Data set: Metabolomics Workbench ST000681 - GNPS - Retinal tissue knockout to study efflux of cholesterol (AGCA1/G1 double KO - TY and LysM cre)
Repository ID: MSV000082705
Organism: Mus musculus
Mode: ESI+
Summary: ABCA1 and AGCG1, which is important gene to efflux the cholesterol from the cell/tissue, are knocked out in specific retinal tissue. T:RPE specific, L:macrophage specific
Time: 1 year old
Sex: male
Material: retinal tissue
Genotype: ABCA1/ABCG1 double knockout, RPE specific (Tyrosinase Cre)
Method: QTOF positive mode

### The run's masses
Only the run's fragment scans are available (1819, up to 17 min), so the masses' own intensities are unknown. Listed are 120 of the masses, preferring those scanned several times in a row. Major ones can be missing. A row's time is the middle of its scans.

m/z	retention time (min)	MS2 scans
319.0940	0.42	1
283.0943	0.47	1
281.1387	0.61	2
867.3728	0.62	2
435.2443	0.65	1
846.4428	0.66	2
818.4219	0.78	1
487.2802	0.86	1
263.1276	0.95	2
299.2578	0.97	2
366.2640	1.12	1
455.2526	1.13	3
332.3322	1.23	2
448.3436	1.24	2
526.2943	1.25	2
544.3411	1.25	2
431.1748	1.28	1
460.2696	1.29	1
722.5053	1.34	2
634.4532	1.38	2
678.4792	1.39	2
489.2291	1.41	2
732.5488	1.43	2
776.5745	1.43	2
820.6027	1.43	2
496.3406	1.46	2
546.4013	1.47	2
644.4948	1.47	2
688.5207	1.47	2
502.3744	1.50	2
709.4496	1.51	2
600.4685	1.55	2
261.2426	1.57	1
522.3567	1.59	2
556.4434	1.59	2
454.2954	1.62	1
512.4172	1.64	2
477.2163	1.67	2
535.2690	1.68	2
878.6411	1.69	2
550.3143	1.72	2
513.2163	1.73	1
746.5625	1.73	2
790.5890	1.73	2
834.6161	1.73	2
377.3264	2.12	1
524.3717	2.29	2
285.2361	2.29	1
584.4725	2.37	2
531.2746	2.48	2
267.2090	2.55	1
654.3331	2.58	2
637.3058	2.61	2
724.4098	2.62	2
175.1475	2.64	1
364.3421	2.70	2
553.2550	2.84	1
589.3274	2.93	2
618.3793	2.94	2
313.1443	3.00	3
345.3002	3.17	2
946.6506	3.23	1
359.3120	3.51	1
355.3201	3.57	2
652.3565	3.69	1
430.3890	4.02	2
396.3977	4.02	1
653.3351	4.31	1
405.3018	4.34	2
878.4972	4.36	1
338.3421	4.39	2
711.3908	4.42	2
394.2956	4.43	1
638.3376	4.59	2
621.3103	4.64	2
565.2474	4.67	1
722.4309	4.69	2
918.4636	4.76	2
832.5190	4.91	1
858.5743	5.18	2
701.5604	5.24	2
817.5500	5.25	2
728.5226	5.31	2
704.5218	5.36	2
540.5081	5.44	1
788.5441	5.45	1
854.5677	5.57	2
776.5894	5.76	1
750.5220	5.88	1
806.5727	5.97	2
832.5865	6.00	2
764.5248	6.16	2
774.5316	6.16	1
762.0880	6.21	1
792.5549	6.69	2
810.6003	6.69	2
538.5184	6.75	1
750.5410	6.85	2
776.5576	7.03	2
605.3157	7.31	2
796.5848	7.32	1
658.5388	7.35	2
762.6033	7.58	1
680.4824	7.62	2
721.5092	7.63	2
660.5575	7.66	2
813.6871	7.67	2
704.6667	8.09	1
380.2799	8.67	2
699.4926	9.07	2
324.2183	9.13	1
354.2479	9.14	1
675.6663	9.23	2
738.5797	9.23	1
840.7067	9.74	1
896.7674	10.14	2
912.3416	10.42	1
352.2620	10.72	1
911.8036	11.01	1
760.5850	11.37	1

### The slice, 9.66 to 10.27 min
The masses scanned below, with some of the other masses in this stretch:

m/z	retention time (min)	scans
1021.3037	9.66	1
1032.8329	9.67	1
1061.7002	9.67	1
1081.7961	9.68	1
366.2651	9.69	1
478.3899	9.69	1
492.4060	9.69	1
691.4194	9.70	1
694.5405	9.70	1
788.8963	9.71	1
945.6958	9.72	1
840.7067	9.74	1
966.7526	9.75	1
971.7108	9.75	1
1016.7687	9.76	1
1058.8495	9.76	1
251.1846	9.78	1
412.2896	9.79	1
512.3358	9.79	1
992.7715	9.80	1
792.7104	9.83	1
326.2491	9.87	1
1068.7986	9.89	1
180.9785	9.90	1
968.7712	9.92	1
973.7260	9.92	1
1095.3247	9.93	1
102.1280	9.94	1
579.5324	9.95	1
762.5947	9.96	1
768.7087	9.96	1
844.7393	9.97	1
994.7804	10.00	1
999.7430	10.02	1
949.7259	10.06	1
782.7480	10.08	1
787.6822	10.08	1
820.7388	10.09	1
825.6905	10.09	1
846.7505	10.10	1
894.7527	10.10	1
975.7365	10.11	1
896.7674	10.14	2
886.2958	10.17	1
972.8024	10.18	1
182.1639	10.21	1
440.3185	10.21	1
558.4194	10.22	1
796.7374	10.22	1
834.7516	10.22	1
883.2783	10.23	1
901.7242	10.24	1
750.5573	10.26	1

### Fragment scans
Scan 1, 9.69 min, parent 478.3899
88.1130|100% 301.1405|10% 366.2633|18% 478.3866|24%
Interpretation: Tentative composition C29H52NO4+. Estimated probability 0.84. Likely class: Steroids and steroid derivatives.
Annotated peaks: 88.1130: C5H14N+; 366.2633: C21H36NO4+; 478.3866: precursor

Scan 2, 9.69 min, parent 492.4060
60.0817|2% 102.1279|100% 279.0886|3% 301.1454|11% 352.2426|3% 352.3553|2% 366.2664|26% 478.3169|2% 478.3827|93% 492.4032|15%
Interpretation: Tentative composition C30H54NO4+. A better scan would help confirm this. Estimated probability 0.74.
Annotated peaks: 366.2664: C21H36NO4+; 492.4032: precursor

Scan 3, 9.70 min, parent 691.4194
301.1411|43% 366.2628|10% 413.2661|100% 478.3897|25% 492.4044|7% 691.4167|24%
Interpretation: Ranked ion formulas (unconfirmed): C42H59O8+ 0.17. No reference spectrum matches.

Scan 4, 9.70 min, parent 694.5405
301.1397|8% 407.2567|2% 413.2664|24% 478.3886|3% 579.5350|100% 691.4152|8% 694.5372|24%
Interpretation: Ion formula C37H77NO8P+; adduct and structure open.

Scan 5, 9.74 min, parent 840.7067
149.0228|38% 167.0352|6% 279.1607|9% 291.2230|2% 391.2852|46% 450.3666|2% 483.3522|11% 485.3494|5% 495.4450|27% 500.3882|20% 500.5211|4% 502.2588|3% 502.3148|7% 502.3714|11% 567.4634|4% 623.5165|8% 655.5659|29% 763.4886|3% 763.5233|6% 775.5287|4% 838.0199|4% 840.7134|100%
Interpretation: Tentative composition C53H94NO6+. Estimated probability 0.75. Likely class: Glycerolipids.
Annotated peaks: 149.0228: C8H5O3+; 167.0352: C8H7O4+; 279.1607: C16H23O4+; 391.2852: C24H39O4+; 500.5211: C35H66N+; 502.3148: C29H44NO6+; 567.4634: C34H63O6+; 655.5659: C43H75O4+; 840.7134: precursor

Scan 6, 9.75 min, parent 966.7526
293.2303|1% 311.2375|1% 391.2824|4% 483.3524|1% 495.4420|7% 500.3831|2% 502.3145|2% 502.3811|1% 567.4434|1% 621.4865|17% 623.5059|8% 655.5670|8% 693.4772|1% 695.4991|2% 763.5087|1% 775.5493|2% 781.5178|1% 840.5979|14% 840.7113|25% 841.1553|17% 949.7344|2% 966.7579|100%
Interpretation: Tentative composition C63H100NO6+. Estimated probability 0.77.
Annotated peaks: 311.2375: C22H31O+; 391.2824: C24H39O4+; 495.4420: C31H59O4+; 502.3145: C29H44NO6+; 621.4865: C41H65O4+; 623.5059: C41H67O4+; 655.5670: C43H75O4+; 695.4991: C47H67O4+; 840.7113: C53H94NO6+; 949.7344: C63H97O6+ loss of NH3; 966.7579: precursor

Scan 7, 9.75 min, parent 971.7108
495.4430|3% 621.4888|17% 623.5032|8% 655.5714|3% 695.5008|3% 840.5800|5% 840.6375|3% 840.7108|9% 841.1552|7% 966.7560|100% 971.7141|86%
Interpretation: Tentative composition C63H96NaO6+. Another ion of the same compound would help confirm this.

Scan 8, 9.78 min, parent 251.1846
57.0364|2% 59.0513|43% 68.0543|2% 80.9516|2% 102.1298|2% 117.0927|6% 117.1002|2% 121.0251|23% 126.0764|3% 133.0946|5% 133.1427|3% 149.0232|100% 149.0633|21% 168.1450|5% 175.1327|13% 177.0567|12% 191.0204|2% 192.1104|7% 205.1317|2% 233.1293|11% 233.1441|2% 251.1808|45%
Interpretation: Tentative composition C12H27O5+. The call may need more than this one scan. Some main peaks are unassigned, so the spectrum may be mixed.

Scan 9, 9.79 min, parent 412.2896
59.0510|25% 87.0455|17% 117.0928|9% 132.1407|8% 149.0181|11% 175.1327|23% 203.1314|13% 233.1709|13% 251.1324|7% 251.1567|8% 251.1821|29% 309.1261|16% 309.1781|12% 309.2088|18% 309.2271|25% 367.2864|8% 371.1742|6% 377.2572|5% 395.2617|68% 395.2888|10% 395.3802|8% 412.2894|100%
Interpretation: Losses from the precursor: NH3 to 395.2617. No confident formula. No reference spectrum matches.

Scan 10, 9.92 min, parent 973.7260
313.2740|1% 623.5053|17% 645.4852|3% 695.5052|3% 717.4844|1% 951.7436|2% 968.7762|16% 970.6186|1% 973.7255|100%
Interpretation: Tentative composition C63H98NaO6+.
Annotated peaks: 717.4844: C47H66NaO4+; 973.7255: precursor

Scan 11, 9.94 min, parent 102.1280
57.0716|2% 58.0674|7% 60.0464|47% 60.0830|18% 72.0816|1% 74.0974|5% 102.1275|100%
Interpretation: C6H16N+; most likely C6H15N as [M+H]+. No structure assigned.

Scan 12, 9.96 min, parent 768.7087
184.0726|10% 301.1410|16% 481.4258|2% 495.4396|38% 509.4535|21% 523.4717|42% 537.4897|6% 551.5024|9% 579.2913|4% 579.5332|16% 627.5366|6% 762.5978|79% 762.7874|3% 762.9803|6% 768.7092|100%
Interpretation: [M+NH4]+ of TG 44:0, C47H90O6 (rule-based lipid annotation).
Annotated peaks: 495.4396: C31H59O4+; 509.4535: C32H61O4+; 523.4717: C33H63O4+; 537.4897: C34H65O4+; 551.5024: C35H67O4+; 579.5332: C37H71O4+; 768.7092: precursor

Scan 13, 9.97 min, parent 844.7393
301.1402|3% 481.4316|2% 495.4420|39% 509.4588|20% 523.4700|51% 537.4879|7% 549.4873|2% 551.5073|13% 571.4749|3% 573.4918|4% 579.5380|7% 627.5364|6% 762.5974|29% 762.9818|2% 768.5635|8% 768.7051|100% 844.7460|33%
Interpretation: Tentative composition C53H98NO6+. Estimated probability 0.82.
Annotated peaks: 495.4420: C31H59O4+; 523.4700: C33H63O4+; 537.4879: C34H65O4+; 573.4918: C37H65O4+; 627.5364: C41H71O4+; 768.7051: C47H94NO6+ loss of C6H4; 844.7460: precursor

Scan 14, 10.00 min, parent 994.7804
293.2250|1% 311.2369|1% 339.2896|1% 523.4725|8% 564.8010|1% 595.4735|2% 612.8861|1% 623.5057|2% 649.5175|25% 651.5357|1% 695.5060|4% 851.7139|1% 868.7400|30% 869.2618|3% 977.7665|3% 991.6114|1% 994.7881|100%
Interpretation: Tentative composition C65H104NO6+. Estimated probability 0.75. Likely class: Glycerolipids.
Annotated peaks: 311.2369: C22H31O+; 595.4735: C39H63O4+; 623.5057: C41H67O4+; 649.5175: C43H69O4+; 695.5060: C47H67O4+; 977.7665: C65H101O6+ loss of NH3; 994.7881: precursor

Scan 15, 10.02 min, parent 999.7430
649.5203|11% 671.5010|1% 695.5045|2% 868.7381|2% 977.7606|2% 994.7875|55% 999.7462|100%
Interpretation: Tentative composition C65H100NaO6+. Another ion of the same compound would help confirm this.

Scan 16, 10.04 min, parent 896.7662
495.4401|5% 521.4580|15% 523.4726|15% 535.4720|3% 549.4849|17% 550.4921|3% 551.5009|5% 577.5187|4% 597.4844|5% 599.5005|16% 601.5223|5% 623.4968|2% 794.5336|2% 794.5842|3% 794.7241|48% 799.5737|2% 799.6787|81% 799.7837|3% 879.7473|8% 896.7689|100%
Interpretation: Tentative composition C57H102NO6+. Estimated probability 0.75. Likely class: Glycerolipids.
Annotated peaks: 495.4401: C31H59O4+; 521.4580: C33H61O4+; 523.4726: C33H63O4+; 549.4849: C35H65O4+; 551.5009: C35H67O4+; 577.5187: C37H69O4+; 597.4844: C39H65O4+; 599.5005: C39H67O4+; 601.5223: C39H69O4+; 794.7241: C49H96NO6+; 799.6787: C51H91O6+ loss of C6H11N; 879.7473: C57H99O6+ loss of NH3; 896.7689: precursor

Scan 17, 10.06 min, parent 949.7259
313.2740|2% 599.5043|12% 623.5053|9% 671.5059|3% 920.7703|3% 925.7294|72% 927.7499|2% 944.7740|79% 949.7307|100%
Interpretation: Tentative composition C61H98NaO6+. Estimated probability 0.57.

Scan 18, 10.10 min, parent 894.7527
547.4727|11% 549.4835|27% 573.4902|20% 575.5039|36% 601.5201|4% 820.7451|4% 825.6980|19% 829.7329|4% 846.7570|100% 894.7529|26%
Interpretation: Ion formula C57H100NO6+; adduct and structure open. Estimated probability 1.00. Likely class: Glycerolipids.
Annotated peaks: 547.4727: C35H63O4+; 549.4835: C35H65O4+; 575.5039: C37H67O4+; 601.5201: C39H69O4+; 825.6980: C53H93O6+ loss of C4H7N; 829.7329: C53H97O6+ loss of C4H3N; 894.7529: precursor

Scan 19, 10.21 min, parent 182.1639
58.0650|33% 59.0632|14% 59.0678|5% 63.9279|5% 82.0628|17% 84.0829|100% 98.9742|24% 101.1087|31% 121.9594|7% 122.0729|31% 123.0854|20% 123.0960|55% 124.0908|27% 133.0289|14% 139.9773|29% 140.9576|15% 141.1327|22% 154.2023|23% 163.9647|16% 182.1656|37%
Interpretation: Tentative composition C10H20N3+. The call may need more than this one scan. Some main peaks are unassigned, so the spectrum may be mixed.

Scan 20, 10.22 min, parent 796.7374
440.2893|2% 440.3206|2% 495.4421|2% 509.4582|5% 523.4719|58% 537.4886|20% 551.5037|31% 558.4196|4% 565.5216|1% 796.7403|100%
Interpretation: [M+NH4]+ of TG 46:0, C49H94O6 (rule-based lipid annotation).
Annotated peaks: 509.4582: C32H61O4+; 523.4719: C33H63O4+; 537.4886: C34H65O4+; 551.5037: C35H67O4+; 796.7403: precursor

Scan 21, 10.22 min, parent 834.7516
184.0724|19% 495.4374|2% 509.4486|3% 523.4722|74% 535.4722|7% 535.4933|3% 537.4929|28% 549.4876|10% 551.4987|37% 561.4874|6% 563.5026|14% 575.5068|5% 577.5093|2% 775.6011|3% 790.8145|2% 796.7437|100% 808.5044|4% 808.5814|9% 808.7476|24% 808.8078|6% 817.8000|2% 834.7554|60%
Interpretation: Tentative composition C52H100NO6+. Estimated probability 0.87. Likely class: Glycerolipids.
Annotated peaks: 523.4722: C33H63O4+; 535.4722: C34H63O4+; 549.4876: C35H65O4+; 561.4874: C36H65O4+; 563.5026: C36H67O4+; 575.5068: C37H67O4+; 796.7437: C49H98NO6+ loss of C3H2; 834.7554: precursor

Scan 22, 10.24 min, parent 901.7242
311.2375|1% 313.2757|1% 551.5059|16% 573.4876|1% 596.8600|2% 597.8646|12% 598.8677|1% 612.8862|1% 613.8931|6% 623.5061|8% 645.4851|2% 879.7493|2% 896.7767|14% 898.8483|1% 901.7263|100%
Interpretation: Ion formula C57H98NaO6+; adduct and structure open. Another ion of the same compound would help confirm this.

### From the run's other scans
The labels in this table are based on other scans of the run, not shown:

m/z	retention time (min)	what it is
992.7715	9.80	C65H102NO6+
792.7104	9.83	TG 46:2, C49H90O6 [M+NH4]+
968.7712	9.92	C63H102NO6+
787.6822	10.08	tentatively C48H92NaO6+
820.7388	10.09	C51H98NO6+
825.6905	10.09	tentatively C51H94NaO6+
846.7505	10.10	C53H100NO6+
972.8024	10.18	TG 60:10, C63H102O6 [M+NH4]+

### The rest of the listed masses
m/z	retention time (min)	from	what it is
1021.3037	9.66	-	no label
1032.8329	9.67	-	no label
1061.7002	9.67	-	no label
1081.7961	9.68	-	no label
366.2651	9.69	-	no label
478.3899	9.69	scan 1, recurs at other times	tentatively C29H52NO4+ (perhaps background, or a peak's tail)
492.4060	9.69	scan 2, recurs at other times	tentatively C30H54NO4+ (perhaps background, or a peak's tail)
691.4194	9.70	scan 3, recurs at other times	no label (perhaps background, or a peak's tail)
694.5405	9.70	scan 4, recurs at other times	probably C37H77NO8P+ (perhaps background, or a peak's tail)
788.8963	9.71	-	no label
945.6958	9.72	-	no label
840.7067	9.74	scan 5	tentatively C53H94NO6+
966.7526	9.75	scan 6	tentatively C63H100NO6+
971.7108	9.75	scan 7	tentatively C63H96NaO6+
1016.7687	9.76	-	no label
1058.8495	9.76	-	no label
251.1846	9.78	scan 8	tentatively C12H27O5+ (the spectrum may be mixed)
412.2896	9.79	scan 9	no label
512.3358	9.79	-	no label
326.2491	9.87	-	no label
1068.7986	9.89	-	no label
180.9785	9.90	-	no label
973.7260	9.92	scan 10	tentatively C63H98NaO6+
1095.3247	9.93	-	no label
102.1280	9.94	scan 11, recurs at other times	probably C6H15N [M+H]+ (perhaps background, or a peak's tail)
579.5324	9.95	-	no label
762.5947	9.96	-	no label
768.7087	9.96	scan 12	TG 44:0, C47H90O6 [M+NH4]+
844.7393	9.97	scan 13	tentatively C53H98NO6+
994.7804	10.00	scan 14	tentatively C65H104NO6+
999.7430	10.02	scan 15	tentatively C65H100NaO6+
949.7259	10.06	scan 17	tentatively C61H98NaO6+
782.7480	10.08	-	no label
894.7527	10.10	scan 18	C57H100NO6+
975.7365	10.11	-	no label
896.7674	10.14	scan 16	tentatively C57H102NO6+
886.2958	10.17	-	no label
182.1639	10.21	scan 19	tentatively C10H20N3+ (the spectrum may be mixed)
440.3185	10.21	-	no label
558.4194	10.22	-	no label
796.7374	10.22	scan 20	TG 46:0, C49H94O6 [M+NH4]+
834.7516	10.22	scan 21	tentatively C52H100NO6+
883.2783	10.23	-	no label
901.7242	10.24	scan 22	probably C57H98NaO6+
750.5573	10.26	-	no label